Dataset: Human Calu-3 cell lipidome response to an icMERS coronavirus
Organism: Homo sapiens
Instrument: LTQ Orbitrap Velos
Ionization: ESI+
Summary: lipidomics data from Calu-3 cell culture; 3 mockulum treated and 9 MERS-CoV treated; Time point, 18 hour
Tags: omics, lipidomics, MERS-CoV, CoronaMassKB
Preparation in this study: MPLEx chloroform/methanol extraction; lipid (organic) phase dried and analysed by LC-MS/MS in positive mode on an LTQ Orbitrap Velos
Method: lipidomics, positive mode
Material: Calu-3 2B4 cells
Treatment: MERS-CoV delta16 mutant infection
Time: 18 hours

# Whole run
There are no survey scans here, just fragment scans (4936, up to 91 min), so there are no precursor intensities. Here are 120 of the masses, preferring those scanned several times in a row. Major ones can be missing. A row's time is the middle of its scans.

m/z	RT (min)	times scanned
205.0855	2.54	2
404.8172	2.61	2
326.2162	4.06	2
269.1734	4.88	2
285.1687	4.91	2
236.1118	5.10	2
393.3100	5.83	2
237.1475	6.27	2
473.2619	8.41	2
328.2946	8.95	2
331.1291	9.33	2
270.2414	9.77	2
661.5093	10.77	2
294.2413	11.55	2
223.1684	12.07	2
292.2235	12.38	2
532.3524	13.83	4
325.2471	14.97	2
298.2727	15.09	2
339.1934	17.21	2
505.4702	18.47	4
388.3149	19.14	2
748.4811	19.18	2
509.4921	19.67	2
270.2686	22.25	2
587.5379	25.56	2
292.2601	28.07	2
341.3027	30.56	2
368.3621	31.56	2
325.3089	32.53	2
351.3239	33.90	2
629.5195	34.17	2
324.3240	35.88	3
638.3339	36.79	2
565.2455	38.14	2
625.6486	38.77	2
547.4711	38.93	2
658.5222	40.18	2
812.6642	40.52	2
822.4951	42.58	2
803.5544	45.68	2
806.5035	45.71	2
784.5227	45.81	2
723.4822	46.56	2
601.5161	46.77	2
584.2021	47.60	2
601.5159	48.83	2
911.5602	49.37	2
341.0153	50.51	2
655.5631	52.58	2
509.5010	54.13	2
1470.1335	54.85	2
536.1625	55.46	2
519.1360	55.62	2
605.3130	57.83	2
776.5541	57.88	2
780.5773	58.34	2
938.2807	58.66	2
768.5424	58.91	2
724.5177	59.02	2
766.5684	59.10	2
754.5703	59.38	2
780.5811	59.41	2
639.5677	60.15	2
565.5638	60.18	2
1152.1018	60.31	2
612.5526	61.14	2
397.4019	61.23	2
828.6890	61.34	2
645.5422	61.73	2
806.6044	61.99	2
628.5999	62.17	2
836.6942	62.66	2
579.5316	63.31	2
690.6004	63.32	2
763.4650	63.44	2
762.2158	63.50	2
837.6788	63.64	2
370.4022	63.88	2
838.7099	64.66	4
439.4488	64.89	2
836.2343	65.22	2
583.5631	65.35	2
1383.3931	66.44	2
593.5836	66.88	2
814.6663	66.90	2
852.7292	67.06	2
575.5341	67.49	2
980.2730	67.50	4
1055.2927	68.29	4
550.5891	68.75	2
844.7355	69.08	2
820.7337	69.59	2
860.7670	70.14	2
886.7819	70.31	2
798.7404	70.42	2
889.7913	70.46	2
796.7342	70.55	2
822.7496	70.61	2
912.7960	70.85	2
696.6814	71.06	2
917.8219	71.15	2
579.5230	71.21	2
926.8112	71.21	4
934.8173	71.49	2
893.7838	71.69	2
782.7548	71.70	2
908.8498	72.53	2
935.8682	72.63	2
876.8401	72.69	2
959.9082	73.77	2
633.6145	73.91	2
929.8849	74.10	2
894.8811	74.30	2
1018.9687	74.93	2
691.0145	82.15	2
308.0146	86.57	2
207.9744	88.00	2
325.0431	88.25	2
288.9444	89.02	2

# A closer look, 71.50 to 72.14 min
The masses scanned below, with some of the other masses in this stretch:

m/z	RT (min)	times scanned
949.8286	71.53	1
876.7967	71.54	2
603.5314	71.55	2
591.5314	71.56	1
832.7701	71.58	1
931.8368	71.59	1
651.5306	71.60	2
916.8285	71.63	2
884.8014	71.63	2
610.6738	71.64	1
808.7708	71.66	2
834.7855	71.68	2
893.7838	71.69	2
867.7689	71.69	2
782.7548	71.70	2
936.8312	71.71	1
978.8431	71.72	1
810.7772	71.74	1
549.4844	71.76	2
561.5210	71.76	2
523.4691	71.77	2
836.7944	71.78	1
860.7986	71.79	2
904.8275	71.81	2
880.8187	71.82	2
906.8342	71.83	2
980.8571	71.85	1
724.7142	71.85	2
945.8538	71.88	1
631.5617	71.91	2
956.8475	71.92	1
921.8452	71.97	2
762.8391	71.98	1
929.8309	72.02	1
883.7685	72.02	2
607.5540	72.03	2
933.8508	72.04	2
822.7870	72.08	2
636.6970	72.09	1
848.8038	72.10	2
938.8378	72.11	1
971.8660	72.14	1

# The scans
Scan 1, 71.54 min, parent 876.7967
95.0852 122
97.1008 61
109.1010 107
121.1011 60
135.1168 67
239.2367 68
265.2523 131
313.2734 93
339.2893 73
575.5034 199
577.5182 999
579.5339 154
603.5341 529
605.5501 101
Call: triacylglycerol; TG 52:2; C55H102O6; [M+NH4]+. Only the total of carbons and double bonds is known.
Annotated peaks: 605.5501 C39H73O4+; 603.5341 C39H71O4+; 579.5339 C37H71O4+; 577.5182 C37H69O4+; 575.5034 C37H67O4+; 339.2893 C21H39O3+; 313.2734 C19H37O3+; 265.2523 C18H33O+; 239.2367 C16H31O+; 135.1168 C10H15+; 121.1011 C9H13+; 109.1010 C8H13+; 97.1008 C7H13+; 95.0852 C7H11+

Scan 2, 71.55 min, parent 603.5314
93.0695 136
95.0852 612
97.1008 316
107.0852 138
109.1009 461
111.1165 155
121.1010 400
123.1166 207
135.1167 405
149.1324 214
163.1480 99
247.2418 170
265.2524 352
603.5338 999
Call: Ion formula C39H71O4+; adduct and structure open. Likely class: Glycerolipids.
Annotated peaks: 603.5338 C39H71O4+ (precursor); 265.2524 C18H33O+; 247.2418 C18H31+; 163.1480 C12H19+; 149.1324 C11H17+; 135.1167 C10H15+; 123.1166 C9H15+; 121.1010 C9H13+; 111.1165 C8H15+; 109.1009 C8H13+; 107.0852 C8H11+; 97.1008 C7H13+; 95.0852 C7H11+; 93.0695 C7H9+

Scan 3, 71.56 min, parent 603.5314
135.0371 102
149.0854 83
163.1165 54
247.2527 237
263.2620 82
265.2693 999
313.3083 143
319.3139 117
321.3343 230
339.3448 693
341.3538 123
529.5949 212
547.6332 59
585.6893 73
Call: Best ion formula, uncertain: C39H71O4+.

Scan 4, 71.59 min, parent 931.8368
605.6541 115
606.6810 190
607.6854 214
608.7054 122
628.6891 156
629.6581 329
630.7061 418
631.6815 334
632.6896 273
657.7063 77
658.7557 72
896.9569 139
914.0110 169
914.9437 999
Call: Best ion formula, uncertain: C58H111N2O6+. Another ion of the same compound would help confirm this.

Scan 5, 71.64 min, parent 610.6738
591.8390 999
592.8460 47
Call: Reads as inorganic or metal-containing ion. This scan alone may not settle the call.

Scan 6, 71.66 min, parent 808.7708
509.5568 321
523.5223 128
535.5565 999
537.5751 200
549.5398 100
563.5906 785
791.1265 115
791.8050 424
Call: Best ion formula, uncertain: C51H102NO5+. This scan alone may not settle the call. Much of the strong signal is not assigned to this ion.

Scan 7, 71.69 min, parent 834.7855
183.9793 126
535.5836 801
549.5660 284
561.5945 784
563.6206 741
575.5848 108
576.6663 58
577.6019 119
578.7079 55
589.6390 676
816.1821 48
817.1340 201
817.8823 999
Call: Best ion formula, uncertain: C53H104NO5+.

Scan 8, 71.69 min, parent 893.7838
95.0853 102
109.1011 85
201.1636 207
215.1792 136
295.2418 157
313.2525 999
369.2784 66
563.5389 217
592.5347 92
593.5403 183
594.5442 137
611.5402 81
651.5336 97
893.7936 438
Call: Small ions: 109.1011 C8H13+, 95.0853 C7H11+.

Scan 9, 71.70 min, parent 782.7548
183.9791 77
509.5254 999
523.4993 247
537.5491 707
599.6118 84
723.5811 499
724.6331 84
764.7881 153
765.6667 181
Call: Best ion formula, uncertain: C49H100NO5+.

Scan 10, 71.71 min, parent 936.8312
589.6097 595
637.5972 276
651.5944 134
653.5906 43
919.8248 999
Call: Best ion formula, uncertain: C61H110NO5+. This scan alone may not settle the call.

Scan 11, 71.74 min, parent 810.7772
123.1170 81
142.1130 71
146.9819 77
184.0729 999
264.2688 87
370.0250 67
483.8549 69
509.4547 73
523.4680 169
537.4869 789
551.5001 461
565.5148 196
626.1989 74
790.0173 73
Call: Small ions: 123.1170 C9H15+.

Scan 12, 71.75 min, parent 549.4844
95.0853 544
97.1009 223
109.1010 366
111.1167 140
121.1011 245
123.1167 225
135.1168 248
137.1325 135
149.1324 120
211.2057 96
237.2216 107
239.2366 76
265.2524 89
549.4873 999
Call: Ion formula C35H65O4+; adduct and structure open. Likely class: Glycerolipids.
Annotated peaks: 549.4873 C35H65O4+ (precursor); 265.2524 C18H33O+; 239.2366 C16H31O+; 237.2216 C16H29O+; 211.2057 C14H27O+; 149.1324 C11H17+; 137.1325 C10H17+; 135.1168 C10H15+; 123.1167 C9H15+; 121.1011 C9H13+; 111.1167 C8H15+; 109.1010 C8H13+; 97.1009 C7H13+; 95.0853 C7H11+

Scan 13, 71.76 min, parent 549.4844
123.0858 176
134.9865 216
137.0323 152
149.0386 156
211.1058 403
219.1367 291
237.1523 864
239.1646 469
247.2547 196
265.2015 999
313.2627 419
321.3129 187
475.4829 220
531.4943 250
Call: Ion formula C35H65O4+; adduct and structure open. This scan alone may not settle the call.

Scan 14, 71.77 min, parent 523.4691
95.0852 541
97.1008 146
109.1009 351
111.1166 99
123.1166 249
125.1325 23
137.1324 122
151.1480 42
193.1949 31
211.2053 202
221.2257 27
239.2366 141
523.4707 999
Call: Ion formula C33H63O4+; adduct and structure open.
Annotated peaks: 523.4707 C33H63O4+ (precursor); 239.2366 C16H31O+; 221.2257 C16H29+; 211.2053 C14H27O+; 193.1949 C14H25+; 151.1480 C11H19+; 137.1324 C10H17+; 125.1325 C9H17+; 123.1166 C9H15+; 111.1166 C8H15+; 109.1009 C8H13+; 97.1008 C7H13+; 95.0852 C7H11+

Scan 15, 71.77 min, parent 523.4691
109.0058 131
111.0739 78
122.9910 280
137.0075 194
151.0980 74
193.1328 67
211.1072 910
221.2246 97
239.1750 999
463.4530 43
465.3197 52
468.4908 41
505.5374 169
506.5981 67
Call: Ion formula C33H63O4+; adduct and structure open. This scan alone may not settle the call.

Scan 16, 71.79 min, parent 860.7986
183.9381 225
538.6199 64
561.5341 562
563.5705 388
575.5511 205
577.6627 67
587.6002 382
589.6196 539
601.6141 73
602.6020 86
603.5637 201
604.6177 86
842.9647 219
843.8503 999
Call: Best ion formula, uncertain: C55H106NO5+. This scan alone may not settle the call.

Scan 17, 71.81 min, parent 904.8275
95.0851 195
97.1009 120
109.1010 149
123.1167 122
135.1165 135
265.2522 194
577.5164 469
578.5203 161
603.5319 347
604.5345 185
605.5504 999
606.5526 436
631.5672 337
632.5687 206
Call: triacylglycerol; TG 54:2; C57H106O6; [M+NH4]+.
Annotated peaks: 631.5672 C41H75O4+; 605.5504 C39H73O4+; 603.5319 C39H71O4+; 577.5164 C37H69O4+; 265.2522 C18H33O+; 135.1165 C10H15+; 123.1167 C9H15+; 109.1010 C8H13+; 97.1009 C7H13+; 95.0851 C7H11+

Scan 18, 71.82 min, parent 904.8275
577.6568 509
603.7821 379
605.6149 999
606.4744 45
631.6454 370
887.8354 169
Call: Best ion formula, uncertain: C57H110NO6+.

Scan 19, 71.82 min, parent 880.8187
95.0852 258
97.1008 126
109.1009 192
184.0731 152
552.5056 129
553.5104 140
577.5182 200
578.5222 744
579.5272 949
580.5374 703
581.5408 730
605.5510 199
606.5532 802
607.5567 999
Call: Best ion formula, uncertain: C55H108NO6+. The selected precursor is its M+2 isotope peak.

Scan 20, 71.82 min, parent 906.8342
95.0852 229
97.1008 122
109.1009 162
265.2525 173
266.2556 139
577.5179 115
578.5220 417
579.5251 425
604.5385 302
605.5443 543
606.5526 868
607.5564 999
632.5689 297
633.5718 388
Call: Best ion formula, uncertain: C57H110NO6+. The selected precursor is its M+2 isotope peak.

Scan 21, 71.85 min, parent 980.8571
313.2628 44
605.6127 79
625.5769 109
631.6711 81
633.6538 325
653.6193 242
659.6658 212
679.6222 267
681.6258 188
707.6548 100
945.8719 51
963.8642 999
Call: Best ion formula, uncertain: C63H114NO6+. This scan alone may not settle the call.
Annotated peaks: 963.8642 C63H113NO5+•; 707.6548 C45H87O5+; 679.6222 C43H83O5+; 633.6538 C43H85O2+; 625.5769 C39H77O5+

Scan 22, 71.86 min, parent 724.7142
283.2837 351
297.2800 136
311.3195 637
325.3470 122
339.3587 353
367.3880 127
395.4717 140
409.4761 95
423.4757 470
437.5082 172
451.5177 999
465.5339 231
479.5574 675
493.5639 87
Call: Best ion formula, uncertain: C46H94NO4+. This scan alone may not settle the call.

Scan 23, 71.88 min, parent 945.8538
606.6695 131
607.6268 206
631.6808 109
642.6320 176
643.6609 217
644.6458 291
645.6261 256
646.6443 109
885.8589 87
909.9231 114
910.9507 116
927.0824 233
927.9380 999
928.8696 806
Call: Best ion formula, uncertain: C59H113N2O6+. Another ion of the same compound would help confirm this.

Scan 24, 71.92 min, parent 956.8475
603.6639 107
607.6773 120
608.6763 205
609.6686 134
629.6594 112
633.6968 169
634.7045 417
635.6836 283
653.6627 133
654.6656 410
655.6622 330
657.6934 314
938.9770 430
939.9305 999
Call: Best ion formula, uncertain: C61H112NO6+. The selected precursor is its M+2 isotope peak.

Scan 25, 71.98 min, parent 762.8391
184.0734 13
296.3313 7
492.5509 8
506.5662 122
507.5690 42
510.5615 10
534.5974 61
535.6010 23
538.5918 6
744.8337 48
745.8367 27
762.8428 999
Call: [M]+ of C52H108NO; a weak lead is hexadecyl-hydroxy-dioctadecylazanium, CCCCCCCCCCCCCCCCCC[N+](O)(CCCCCCCCCCCCCCCC)CCCCCCCCCCCCCCCCCC or something close to it.
Annotated peaks: 762.8428 C52H108NO+ (precursor); 744.8337 C52H106N+ (H2O lost); 538.5918 C36H76NO+; 534.5974 C37H76N+; 510.5615 C34H72NO+; 506.5662 C35H72N+; 492.5509 C34H70N+; 296.3313 C20H42N+

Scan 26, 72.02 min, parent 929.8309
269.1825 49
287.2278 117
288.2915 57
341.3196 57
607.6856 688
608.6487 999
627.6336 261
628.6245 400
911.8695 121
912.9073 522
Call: Best ion formula, uncertain: C59H110NO6+. The selected precursor is its M+1 isotope peak.

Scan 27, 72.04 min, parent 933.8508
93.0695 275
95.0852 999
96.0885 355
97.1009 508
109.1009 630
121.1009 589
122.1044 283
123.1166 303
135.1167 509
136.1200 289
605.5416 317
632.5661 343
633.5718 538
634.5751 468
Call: Best ion formula, uncertain: C58H113N2O6+. Another ion of the same compound would help confirm this.
Annotated peaks: 634.5751 C40H76NO4+; 135.1167 C10H15+; 123.1166 C9H15+; 121.1009 C9H13+; 109.1009 C8H13+; 97.1009 C7H13+; 95.0852 C7H11+; 93.0695 C7H9+

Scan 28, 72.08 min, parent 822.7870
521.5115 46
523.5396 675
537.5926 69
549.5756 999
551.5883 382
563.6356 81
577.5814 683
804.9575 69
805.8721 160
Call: Best ion formula, uncertain: C52H104NO5+. This scan alone may not settle the call.

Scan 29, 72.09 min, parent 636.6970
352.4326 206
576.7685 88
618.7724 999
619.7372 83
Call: Reads as inorganic or metal-containing ion.

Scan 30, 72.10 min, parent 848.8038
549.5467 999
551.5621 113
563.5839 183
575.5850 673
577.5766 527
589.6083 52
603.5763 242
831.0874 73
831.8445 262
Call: Best ion formula, uncertain: C54H106NO5+. This scan alone may not settle the call.

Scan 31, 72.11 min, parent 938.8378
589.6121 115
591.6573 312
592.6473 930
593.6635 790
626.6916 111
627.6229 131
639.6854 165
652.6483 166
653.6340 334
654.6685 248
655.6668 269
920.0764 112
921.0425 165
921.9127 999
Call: Best ion formula, uncertain: C61H110NO5+. The selected precursor is its M+2 isotope peak.

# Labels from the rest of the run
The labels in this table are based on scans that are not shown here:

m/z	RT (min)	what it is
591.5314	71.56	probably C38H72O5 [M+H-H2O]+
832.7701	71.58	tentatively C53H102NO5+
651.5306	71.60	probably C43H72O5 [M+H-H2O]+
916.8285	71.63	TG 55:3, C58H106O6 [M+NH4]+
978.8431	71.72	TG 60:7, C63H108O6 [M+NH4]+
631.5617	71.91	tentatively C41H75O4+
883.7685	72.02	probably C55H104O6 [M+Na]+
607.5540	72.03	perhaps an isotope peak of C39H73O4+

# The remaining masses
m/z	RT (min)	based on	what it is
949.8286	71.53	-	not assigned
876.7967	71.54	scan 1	TG 52:2, C55H102O6 [M+NH4]+
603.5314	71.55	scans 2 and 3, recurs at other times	C39H71O4+ (perhaps background, or a peak's tail)
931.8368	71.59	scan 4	tentatively C58H111N2O6+
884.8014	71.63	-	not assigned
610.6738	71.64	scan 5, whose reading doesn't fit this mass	not assigned
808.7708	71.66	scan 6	tentatively C51H102NO5+ (the spectrum may be mixed)
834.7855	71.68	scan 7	tentatively C53H104NO5+
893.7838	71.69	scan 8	not assigned
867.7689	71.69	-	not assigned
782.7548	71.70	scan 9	tentatively C49H100NO5+
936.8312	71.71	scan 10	tentatively C61H110NO5+
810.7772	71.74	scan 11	not assigned
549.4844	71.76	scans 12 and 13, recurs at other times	C35H65O4+ (perhaps background, or a peak's tail)
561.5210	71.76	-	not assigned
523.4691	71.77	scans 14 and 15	C33H63O4+
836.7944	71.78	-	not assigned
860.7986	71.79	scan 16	tentatively C55H106NO5+
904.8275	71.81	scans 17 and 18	TG 54:2, C57H106O6 [M+NH4]+
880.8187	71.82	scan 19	perhaps an isotope peak of C55H108NO6+
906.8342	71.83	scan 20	perhaps an isotope peak of C57H110NO6+
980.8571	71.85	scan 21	tentatively C63H114NO6+
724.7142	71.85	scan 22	tentatively C46H94NO4+
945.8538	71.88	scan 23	tentatively C59H113N2O6+
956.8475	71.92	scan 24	perhaps an isotope peak of C61H112NO6+
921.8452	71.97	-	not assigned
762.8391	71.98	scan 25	tentatively hexadecyl-hydroxy-dioctadecylazanium or an isomer, C52H108NO [M]+, usually a lab contaminant
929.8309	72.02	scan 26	perhaps an isotope peak of C59H110NO6+
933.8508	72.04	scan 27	tentatively C58H113N2O6+
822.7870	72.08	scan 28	tentatively C52H104NO5+
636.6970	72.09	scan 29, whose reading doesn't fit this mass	not assigned
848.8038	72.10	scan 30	tentatively C54H106NO5+
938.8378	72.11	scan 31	perhaps an isotope peak of C61H110NO5+
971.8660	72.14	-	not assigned